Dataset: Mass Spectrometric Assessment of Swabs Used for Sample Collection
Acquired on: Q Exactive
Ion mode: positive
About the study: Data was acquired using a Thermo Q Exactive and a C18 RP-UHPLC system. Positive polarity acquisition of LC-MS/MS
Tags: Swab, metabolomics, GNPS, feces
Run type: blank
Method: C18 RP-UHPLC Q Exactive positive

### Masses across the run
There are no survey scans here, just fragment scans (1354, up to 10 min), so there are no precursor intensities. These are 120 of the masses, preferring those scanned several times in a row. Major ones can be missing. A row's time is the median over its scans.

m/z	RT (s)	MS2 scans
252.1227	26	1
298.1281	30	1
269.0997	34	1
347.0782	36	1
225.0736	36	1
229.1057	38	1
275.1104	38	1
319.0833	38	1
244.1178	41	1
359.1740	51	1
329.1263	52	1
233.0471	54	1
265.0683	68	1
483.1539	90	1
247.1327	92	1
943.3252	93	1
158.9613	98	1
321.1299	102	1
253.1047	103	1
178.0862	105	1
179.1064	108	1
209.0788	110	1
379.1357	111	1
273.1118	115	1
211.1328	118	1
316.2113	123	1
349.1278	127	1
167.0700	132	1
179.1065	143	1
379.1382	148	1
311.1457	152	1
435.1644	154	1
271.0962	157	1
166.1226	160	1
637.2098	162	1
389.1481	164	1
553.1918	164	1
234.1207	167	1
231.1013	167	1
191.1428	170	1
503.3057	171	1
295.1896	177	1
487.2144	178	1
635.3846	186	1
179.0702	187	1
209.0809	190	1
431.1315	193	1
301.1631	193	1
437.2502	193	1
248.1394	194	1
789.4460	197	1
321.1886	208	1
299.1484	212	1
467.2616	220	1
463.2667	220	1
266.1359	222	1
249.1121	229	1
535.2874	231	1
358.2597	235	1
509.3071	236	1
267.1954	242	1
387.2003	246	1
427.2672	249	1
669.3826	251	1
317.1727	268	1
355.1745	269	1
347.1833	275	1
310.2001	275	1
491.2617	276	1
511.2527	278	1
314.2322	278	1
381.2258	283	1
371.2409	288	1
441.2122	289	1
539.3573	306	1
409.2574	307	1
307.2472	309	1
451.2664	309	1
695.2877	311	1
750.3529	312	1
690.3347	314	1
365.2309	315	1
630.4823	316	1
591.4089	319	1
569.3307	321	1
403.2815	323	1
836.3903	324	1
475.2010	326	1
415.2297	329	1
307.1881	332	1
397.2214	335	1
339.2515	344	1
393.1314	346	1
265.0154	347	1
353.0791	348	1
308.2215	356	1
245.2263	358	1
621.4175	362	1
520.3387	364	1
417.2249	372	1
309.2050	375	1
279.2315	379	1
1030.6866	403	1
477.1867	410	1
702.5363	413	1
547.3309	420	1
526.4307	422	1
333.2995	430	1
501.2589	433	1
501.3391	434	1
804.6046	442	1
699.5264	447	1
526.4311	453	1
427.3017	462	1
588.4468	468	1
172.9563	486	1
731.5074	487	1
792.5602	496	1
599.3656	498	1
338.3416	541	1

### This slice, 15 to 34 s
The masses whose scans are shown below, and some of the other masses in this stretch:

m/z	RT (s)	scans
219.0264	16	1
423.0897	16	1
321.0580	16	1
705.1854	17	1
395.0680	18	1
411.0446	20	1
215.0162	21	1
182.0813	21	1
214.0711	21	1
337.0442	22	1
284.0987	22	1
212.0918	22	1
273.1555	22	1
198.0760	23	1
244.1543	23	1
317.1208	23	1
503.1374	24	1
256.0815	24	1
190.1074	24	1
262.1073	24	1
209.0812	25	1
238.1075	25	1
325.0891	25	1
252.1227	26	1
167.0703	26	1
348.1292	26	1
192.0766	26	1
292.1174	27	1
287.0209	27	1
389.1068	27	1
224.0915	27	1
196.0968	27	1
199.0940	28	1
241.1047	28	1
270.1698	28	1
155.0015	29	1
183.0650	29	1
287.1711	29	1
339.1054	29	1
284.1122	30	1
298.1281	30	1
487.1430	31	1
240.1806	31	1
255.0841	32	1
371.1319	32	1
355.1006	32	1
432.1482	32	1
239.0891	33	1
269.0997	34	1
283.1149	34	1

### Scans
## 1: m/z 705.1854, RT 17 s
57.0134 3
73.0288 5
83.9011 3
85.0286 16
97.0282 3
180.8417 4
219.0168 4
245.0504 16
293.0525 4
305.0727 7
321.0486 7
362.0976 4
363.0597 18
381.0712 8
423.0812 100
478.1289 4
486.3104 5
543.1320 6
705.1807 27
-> Level 4: C28H31F3N4O14 | [M+H]+.
Assigned peaks:
  73.0288: C3H5O2+
  85.0286: C4H5O2+
  705.1807: precursor

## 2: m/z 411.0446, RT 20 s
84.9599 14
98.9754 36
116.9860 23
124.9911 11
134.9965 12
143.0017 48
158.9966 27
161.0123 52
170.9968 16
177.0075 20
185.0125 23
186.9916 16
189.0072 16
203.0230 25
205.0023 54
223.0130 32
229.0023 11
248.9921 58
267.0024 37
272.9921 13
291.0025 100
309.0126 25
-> Best formula C10H20O13P2 as [M+H]+; not identified further.
Assigned peaks:
  116.9860: H7O3P2+
  143.0017: C2H9O3P2+
  158.9966: C2H9O4P2+
  161.0123: C2H11O4P2+
  170.9968: C3H9O4P2+
  177.0075: C2H11O5P2+
  185.0125: C4H11O4P2+
  186.9916: C3H9O5P2+
  189.0072: C3H11O5P2+
  203.0230: C4H13O5P2+
  205.0023: C3H11O6P2+
  223.0130: C3H13O7P2+ loss of C7H8O6
  229.0023: C5H11O6P2+ loss of C5H10O7
  248.9921: C4H11O8P2+ loss of C6H10O5
  267.0024: C4H13O9P2+ loss of C6H8O4
  272.9921: C6H11O8P2+ loss of C4H10O5
  291.0025: C6H13O9P2+ loss of C4H8O4
  309.0126: C6H15O10P2+ loss of C4H6O3

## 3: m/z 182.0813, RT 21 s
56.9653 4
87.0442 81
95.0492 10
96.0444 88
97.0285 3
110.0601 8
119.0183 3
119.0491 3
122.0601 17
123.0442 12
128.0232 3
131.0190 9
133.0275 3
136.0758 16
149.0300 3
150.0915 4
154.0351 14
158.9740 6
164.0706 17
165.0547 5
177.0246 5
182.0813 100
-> Composition C9H12NO3+; not identified further.
Candidates for C9H11NO3 [M+H]+, with the chance of each:
  4-(4-oxo-1-pyridinyl)butanoic acid, O=C(O)CCCn1ccc(=O)cc1, p=6%
  4-(2-oxo-1-pyridinyl)butanoic acid, O=C(O)CCCn1ccccc1=O, p=4%
  O=C([O-])CCC[n+]1cccc(O)c1 (in silico), p=4%
  something else, p=86%
Assigned peaks:
  87.0442: C4H7O2+ loss of C5H5NO
  95.0492: C6H7O+ loss of C3H5NO2
  96.0444: C5H6NO+ loss of C4H6O2
  110.0601: C6H8NO+ loss of C3H4O2
  122.0601: C7H8NO+ loss of C2H4O2
  123.0442: C7H7O2+ loss of C2H5NO
  136.0758: C8H10NO+ loss of CH2O2
  164.0706: C9H10NO2+ loss of H2O
  165.0547: C9H9O3+ loss of NH3
  182.0813: precursor

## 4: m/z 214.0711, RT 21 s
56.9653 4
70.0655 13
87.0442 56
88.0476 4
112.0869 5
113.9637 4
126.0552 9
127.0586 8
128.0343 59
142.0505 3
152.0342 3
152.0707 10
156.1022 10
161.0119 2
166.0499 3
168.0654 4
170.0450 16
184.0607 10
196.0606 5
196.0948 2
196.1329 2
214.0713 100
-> Ion C9H12NO5+, likely [M+H]+ of C9H11NO5; structure open.
Assigned peaks:
  70.0655: C4H8N+ loss of C5H4O5
  87.0442: C4H7O2+ loss of C5H5NO3
  126.0552: C6H8NO2+ loss of C3H4O3
  128.0343: C5H6NO3+ loss of C4H6O2
  142.0505: C6H8NO3+ loss of C3H4O2
  152.0342: C7H6NO3+ loss of C2H6O2
  152.0707: C8H10NO2+ loss of CH2O3
  166.0499: C8H8NO3+ loss of CH4O2
  168.0654: C8H10NO3+ loss of CH2O2
  170.0450: C7H8NO4+ loss of C2H4O
  184.0607: C8H10NO4+ loss of CH2O
  196.0606: C9H10NO4+ loss of H2O
  214.0713: precursor

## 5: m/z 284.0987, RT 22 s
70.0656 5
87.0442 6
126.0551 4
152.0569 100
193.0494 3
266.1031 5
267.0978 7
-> Ion C10H14N5O5+, likely [M+H]+ of C10H13N5O5; structure open.
Candidates for C10H13N5O5 [M+H]+, with the chance of each:
  Crotonoside, Nc1nc(O)nc2c1ncn2C1OC(CO)C(O)C1O, p=10%
  Guanosine, Nc1nc2c(ncn2C2OC(CO)C(O)C2O)c(=O)[nH]1, p=5%
  something else, p=85%
Assigned peaks:
  70.0656: C4H8N+
  87.0442: C4H7O2+ loss of C6H7N5O3
  126.0551: C6H8NO2+ loss of C4H6N4O3
  152.0569: C5H6N5O+ loss of C5H8O4

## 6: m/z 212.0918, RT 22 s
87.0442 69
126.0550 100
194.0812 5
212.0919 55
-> Ion C10H14NO4+, likely [M+H]+ of C10H13NO4; structure open.
Candidates for C10H13NO4 [M+H]+, with the chance of each:
  4-(3-hydroxy-2-methyl-4-oxo-1-pyridinyl)butanoic acid, Cc1c(O)c(=O)ccn1CCCC(=O)O, p=12%
  4-[5-hydroxy-2-(hydroxymethyl)pyridin-1-ium-1-yl]butanoate, O=C([O-])CCC[n+]1cc(O)ccc1CO, p=4%
  something else, p=84%
Assigned peaks:
  87.0442: C4H7O2+ loss of C6H7NO2
  126.0550: C6H8NO2+ loss of C4H6O2
  194.0812: C10H12NO3+ loss of H2O
  212.0919: precursor

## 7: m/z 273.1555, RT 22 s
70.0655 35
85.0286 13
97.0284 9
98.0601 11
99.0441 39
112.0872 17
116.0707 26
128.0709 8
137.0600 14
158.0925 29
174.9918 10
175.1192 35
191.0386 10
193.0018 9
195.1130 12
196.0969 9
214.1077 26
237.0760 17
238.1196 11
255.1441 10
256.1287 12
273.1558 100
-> Ion C11H21N4O4+, likely [M+H]+ of C11H20N4O4; structure open.
Assigned peaks:
  70.0655: C4H8N+
  85.0286: C4H5O2+ loss of C7H16N4O2
  97.0284: C5H5O2+ loss of C6H16N4O2
  98.0601: C5H8NO+ loss of C6H13N3O3
  99.0441: C5H7O2+ loss of C6H14N4O2
  112.0872: C5H10N3+ loss of C6H11NO4
  116.0707: C5H10NO2+ loss of C6H11N3O2
  128.0709: C6H10NO2+ loss of C5H11N3O2
  137.0600: C8H9O2+ loss of C3H12N4O2
  158.0925: C6H12N3O2+ loss of C5H9NO2
  175.1192: C6H15N4O2+ loss of C5H6O2
  195.1130: C10H15N2O2+ loss of CH6N2O2
  196.0969: C10H14NO3+ loss of CH7N3O
  214.1077: C10H16NO4+ loss of CH5N3
  238.1196: C11H16N3O3+ loss of H2O + NH3
  256.1287: C11H18N3O4+ loss of NH3
  273.1558: precursor

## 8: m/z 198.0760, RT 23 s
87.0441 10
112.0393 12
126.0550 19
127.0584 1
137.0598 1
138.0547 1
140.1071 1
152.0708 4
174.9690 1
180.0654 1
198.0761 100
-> Composition C9H12NO4+; not identified further.
Assigned peaks:
  87.0441: C4H7O2+ loss of C5H5NO2
  112.0393: C5H6NO2+ loss of C4H6O2
  126.0550: C6H8NO2+ loss of C3H4O2
  137.0598: C8H9O2+ loss of CH3NO2
  138.0547: C7H8NO2+ loss of C2H4O2
  152.0708: C8H10NO2+ loss of CH2O2
  180.0654: C9H10NO3+ loss of H2O
  198.0761: precursor

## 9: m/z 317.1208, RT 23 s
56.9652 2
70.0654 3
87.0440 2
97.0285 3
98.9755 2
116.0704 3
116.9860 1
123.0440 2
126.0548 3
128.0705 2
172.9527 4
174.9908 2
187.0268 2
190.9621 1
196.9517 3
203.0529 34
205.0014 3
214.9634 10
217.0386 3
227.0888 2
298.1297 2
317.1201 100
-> Ion C12H22NaO8+, likely [M+Na]+ of C12H22O8; structure open.
Assigned peaks:
  87.0440: C4H7O2+
  97.0285: C5H5O2+
  123.0440: C7H7O2+
  203.0529: C6H12NaO6+ loss of C6H10O2
  227.0888: C9H16NaO5+ loss of C3H6O3
  317.1201: precursor

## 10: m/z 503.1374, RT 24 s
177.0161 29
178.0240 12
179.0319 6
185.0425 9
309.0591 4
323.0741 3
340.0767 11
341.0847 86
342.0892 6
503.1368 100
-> Ion C19H28NaO14+, likely [M+Na]+ of C19H28O14; structure open.
Candidates for C19H28O14 [M+Na]+, with the chance of each:
  COc1cc(O)cc(OC2OC(CO)C(O)C(O)C2O)c1OC1OC(CO)C(O)C(O)C1O (in silico), p=11%
  COc1c(OC2OC(CO)C(O)C(O)C2O)ccc(OC2OC(CO)C(O)C(O)C2O)c1O (in silico), p=4%
  COc1cc(OC2OC(CO)C(O)C(O)C2O)cc(O)c1OC1OC(CO)C(O)C(O)C1O (in silico), p=4%
  something else, p=81%
Assigned peaks:
  177.0161: C7H6NaO4+
  178.0240: C7H7NaO4+•
  179.0319: C7H8NaO4+
  185.0425: C6H10NaO5+
  309.0591: C12H14NaO8+ loss of C7H14O6
  340.0767: C13H17NaO9+•
  341.0847: C13H18NaO9+ loss of C6H10O5
  503.1368: precursor

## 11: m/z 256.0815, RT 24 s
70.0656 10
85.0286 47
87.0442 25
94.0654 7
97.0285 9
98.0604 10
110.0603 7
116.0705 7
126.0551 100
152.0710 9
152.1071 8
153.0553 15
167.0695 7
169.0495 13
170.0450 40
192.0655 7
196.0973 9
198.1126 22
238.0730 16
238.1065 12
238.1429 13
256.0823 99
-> Composition C11H14NO6+; not identified further.
Candidates for C11H13NO6 [M+H]+, with the chance of each:
  2-(3-hydroxy-2-methyl-4-oxo-1-pyridinyl)pentanedioic acid, Cc1c(O)c(=O)ccn1C(CCC(=O)O)C(=O)O, p=12%
  something else, p=88%
Assigned peaks:
  70.0656: C4H8N+ loss of C7H6O6
  85.0286: C4H5O2+ loss of C7H9NO4
  87.0442: C4H7O2+ loss of C7H7NO4
  94.0654: C6H8N+ loss of C5H6O6
  97.0285: C5H5O2+ loss of C6H9NO4
  98.0604: C5H8NO+ loss of C6H6O5
  110.0603: C6H8NO+ loss of C5H6O5
  116.0705: C5H10NO2+ loss of C6H4O4
  126.0551: C6H8NO2+ loss of C5H6O4
  152.0710: C8H10NO2+ loss of C3H4O4
  153.0553: C8H9O3+ loss of C3H5NO3
  167.0695: C9H11O3+ loss of C2H3NO3
  169.0495: C8H9O4+ loss of C3H5NO2
  170.0450: C7H8NO4+ loss of C4H6O2
  192.0655: C10H10NO3+ loss of CH2O2 + H2O
  256.0823: precursor

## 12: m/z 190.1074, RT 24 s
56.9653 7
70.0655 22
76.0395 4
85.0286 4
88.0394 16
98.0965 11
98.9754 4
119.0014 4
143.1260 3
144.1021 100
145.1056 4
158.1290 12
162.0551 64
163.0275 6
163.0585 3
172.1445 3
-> Composition C8H16NO4+; not identified further.
Assigned peaks:
  70.0655: C4H8N+ loss of C4H8O4
  88.0394: C3H6NO2+ loss of C5H10O2
  98.0965: C6H12N+ loss of C2H4O4
  144.1021: C7H14NO2+ loss of CH2O2

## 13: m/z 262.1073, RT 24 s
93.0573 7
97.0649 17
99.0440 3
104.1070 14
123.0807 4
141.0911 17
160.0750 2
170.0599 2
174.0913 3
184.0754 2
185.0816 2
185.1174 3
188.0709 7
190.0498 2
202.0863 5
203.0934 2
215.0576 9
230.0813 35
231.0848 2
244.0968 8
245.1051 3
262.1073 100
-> Ion C14H16NO4+, likely [M+H]+ of C14H15NO4; structure open.
Assigned peaks:
  93.0573: C6H7N+•
  97.0649: C6H9O+ loss of C8H7NO3
  99.0440: C5H7O2+ loss of C9H9NO2
  123.0807: C8H11O+ loss of C6H5NO3
  141.0911: C8H13O2+ loss of C6H3NO2
  160.0750: C10H10NO+ loss of C4H6O3
  170.0599: C11H8NO+ loss of C3H8O3
  174.0913: C11H12NO+ loss of C3H4O3
  184.0754: C12H10NO+ loss of C2H6O3
  185.0816: C9H13O4+ loss of C5H3N
  188.0709: C11H10NO2+ loss of C3H6O2
  190.0498: C10H8NO3+ loss of C4H8O
  202.0863: C12H12NO2+ loss of C2H4O2
  215.0576: C12H9NO3+•
  230.0813: C13H12NO3+ loss of CH4O
  244.0968: C14H14NO3+ loss of H2O
  262.1073: precursor

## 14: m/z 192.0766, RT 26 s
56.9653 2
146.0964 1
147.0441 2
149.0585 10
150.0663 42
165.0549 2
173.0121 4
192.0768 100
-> Ion C9H10N3O2+, likely [M+H]+ of C9H9N3O2; structure open.
Candidates for C9H9N3O2 [M+H]+, with the chance of each:
  CC(=O)Cc1cnc2cc[nH]c(=O)n12 (in silico), p=14%
  N-(2-oxo-1,3-dihydrobenzimidazol-5-yl)acetamide, CC(=O)Nc1ccc2[nH]c(=O)[nH]c2c1, p=3%
  something else, p=83%
Assigned peaks:
  149.0585: C7H7N3O+•
  150.0663: C7H8N3O+ loss of C2H2O
  192.0768: precursor

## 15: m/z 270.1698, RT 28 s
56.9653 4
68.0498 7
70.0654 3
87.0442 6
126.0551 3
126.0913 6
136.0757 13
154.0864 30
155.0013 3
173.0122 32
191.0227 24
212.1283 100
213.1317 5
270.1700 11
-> By mass alone: 154.0864 C8H12NO2+, 136.0757 C8H10NO+, 126.0913 C7H12NO+, 87.0442 C4H7O2+, 68.0498 C4H6N+.

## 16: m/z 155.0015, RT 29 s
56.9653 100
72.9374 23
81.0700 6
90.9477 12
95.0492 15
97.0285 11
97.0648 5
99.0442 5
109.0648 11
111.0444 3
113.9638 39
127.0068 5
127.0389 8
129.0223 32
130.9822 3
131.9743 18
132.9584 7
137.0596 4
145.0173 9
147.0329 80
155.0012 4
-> Probably not a sample metabolite as such: calcium adduct ion, CaC5H7O3+.

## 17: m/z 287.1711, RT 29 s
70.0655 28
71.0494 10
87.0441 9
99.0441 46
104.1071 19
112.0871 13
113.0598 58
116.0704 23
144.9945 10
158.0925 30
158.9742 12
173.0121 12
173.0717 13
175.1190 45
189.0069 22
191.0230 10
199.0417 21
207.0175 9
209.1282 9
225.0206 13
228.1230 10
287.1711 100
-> Ion C12H23N4O4+, likely [M+H]+ of C12H22N4O4; structure open.
Candidates for C12H22N4O4 [M+H]+, with the chance of each:
  CC(=O)CCCC(=O)NC(CCCNC(=N)N)C(=O)O (in silico), p=13%
  CCC(=O)CCC(=O)NC(CCCNC(=N)N)C(=O)O (in silico), p=3%
  something else, p=84%
Assigned peaks:
  70.0655: C4H8N+
  71.0494: C4H7O+
  87.0441: C4H7O2+
  99.0441: C5H7O2+ loss of C7H16N4O2
  104.1071: C5H14NO+ loss of C7H9N3O3
  112.0871: C5H10N3+ loss of C7H13NO4
  113.0598: C6H9O2+ loss of C6H14N4O2
  116.0704: C5H10NO2+ loss of C7H13N3O2
  158.0925: C6H12N3O2+ loss of C6H11NO2
  173.0717: C10H9N2O+
  175.1190: C6H15N4O2+ loss of C6H8O2
  209.1282: C11H17N2O2+ loss of CH6N2O2
  228.1230: C11H18NO4+ loss of CH5N3
  287.1711: precursor

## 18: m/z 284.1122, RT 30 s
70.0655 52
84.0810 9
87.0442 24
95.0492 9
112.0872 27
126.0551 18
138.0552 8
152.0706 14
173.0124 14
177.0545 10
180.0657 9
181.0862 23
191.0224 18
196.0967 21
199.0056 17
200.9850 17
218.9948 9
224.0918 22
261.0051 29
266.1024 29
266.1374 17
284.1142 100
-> Neutral losses: H2O to 266.1024, C2H4O2 to 224.0918, C5H8O4 to 152.0706, C6H10O4 to 138.0552. By mass alone: 152.0706 C8H10NO2+, 138.0552 C7H8NO2+, 126.0551 C6H8NO2+, 112.0872 C5H10N3+, 95.0492 C6H7O+, 87.0442 C4H7O2+, 84.0810 C5H10N+, 70.0655 C4H8N+. Possible markers: 84.0810 (lysine or pipecolate immonium), 70.0655 (proline immonium).

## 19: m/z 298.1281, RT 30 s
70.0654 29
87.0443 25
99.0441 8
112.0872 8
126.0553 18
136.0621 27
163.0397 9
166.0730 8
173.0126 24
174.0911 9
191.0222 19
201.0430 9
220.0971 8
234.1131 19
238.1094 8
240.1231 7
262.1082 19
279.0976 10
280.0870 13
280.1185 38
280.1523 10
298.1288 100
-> Tentative composition C14H20NO6+.
Candidates for C14H19NO6 [M+H]+, with the chance of each:
  COc1cc(C2=NC(CO)(CO)CO2)cc(OC)c1OC, p=7%
  COc1ccc(C=NC2C(O)OC(CO)C(O)C2O)cc1, p=4%
  something else, p=89%
Assigned peaks:
  70.0654: C4H8N+
  87.0443: C4H7O2+
  99.0441: C5H7O2+ loss of C9H13NO4
  126.0553: C6H8NO2+ loss of C8H12O4
  163.0397: C9H7O3+ loss of C5H13NO3
  174.0911: C11H12NO+ loss of C3H8O5
  201.0430: C11H7NO3+•
  220.0971: C12H14NO3+ loss of C2H6O3
  234.1131: C13H16NO3+ loss of CH2O2 + H2O
  240.1231: C12H18NO4+ loss of C2H2O2
  262.1082: C14H16NO4+ loss of 2 H2O
  280.1185: C14H18NO5+ loss of H2O
  298.1288: precursor

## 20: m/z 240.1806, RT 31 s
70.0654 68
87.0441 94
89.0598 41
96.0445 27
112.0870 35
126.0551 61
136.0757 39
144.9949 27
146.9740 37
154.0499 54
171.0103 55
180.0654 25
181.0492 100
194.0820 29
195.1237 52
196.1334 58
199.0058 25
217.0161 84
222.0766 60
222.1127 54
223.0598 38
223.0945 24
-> Tentative composition C10H26NO5+. This spectrum alone may not be enough to confirm it.

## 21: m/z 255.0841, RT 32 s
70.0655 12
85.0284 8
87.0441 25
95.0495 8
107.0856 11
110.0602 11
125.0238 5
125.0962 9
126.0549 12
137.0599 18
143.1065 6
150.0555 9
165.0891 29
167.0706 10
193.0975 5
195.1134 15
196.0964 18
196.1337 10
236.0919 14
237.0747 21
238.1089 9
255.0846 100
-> Neutral losses: H2O to 237.0747. By mass alone: 143.1065 C8H15O2+, 126.0549 C6H8NO2+, 125.0962 C8H13O+, 110.0602 C6H8NO+, 95.0495 C6H7O+, 87.0441 C4H7O2+, 85.0284 C4H5O2+, 70.0655 C4H8N+. Possible markers: 70.0655 (proline immonium).

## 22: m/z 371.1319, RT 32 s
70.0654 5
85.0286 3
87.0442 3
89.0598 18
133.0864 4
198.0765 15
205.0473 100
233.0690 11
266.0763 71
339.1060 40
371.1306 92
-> Neutral losses: CH4O to 339.1060. By mass alone: 89.0598 C4H9O2+. Possible markers: 89.0598 (polyethylene glycol unit).

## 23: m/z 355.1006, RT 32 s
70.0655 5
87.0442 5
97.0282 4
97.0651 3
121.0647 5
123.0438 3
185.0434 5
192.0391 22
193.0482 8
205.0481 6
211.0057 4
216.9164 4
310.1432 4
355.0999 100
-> Neutral losses: C6H10O5 to 193.0482. By mass alone: 123.0438 C7H7O2+, 121.0647 C8H9O+, 97.0651 C6H9O+, 97.0282 C5H5O2+, 87.0442 C4H7O2+, 70.0655 C4H8N+. Possible markers: 70.0655 (proline immonium).

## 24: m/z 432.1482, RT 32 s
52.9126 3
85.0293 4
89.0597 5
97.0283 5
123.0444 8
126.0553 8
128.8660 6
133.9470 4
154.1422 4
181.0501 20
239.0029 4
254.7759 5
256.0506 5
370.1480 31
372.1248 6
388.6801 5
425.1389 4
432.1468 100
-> By mass alone: 126.0553 C6H8NO2+, 123.0444 C7H7O2+, 97.0283 C5H5O2+, 89.0597 C4H9O2+. Possible markers: 89.0597 (polyethylene glycol unit).

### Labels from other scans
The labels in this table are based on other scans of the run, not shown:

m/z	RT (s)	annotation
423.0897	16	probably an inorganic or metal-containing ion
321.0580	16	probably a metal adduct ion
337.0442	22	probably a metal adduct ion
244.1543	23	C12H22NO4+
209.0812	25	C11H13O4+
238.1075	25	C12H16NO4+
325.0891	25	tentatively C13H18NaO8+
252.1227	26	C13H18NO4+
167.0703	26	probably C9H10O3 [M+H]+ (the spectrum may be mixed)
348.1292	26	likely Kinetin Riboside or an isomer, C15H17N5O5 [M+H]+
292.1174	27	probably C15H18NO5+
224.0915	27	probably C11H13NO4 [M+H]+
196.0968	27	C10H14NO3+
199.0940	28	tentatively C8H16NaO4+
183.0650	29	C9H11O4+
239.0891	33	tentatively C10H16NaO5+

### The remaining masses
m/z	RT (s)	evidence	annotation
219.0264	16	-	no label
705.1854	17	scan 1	probably C28H31F3N4O14 [M+H]+
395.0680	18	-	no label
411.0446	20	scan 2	probably C10H20O13P2 [M+H]+
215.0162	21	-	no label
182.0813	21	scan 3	C9H12NO3+
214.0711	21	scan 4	probably C9H11NO5 [M+H]+
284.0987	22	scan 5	probably C10H13N5O5 [M+H]+
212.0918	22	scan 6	probably C10H13NO4 [M+H]+
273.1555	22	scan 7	probably C11H20N4O4 [M+H]+
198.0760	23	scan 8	C9H12NO4+
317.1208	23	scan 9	probably C12H22O8 [M+Na]+
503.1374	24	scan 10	probably C19H28O14 [M+Na]+
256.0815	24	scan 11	C11H14NO6+
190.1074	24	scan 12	C8H16NO4+
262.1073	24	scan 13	probably C14H15NO4 [M+H]+
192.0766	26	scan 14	probably C9H9N3O2 [M+H]+
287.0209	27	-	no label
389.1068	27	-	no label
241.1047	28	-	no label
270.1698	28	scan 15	no label
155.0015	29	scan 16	probably a calcium adduct ion
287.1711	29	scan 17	probably C12H22N4O4 [M+H]+
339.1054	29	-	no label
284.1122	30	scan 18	no label
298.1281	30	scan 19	tentatively C14H20NO6+
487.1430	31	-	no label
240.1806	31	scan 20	tentatively C10H26NO5+
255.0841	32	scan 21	no label
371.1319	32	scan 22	no label
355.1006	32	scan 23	no label
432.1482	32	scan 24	no label
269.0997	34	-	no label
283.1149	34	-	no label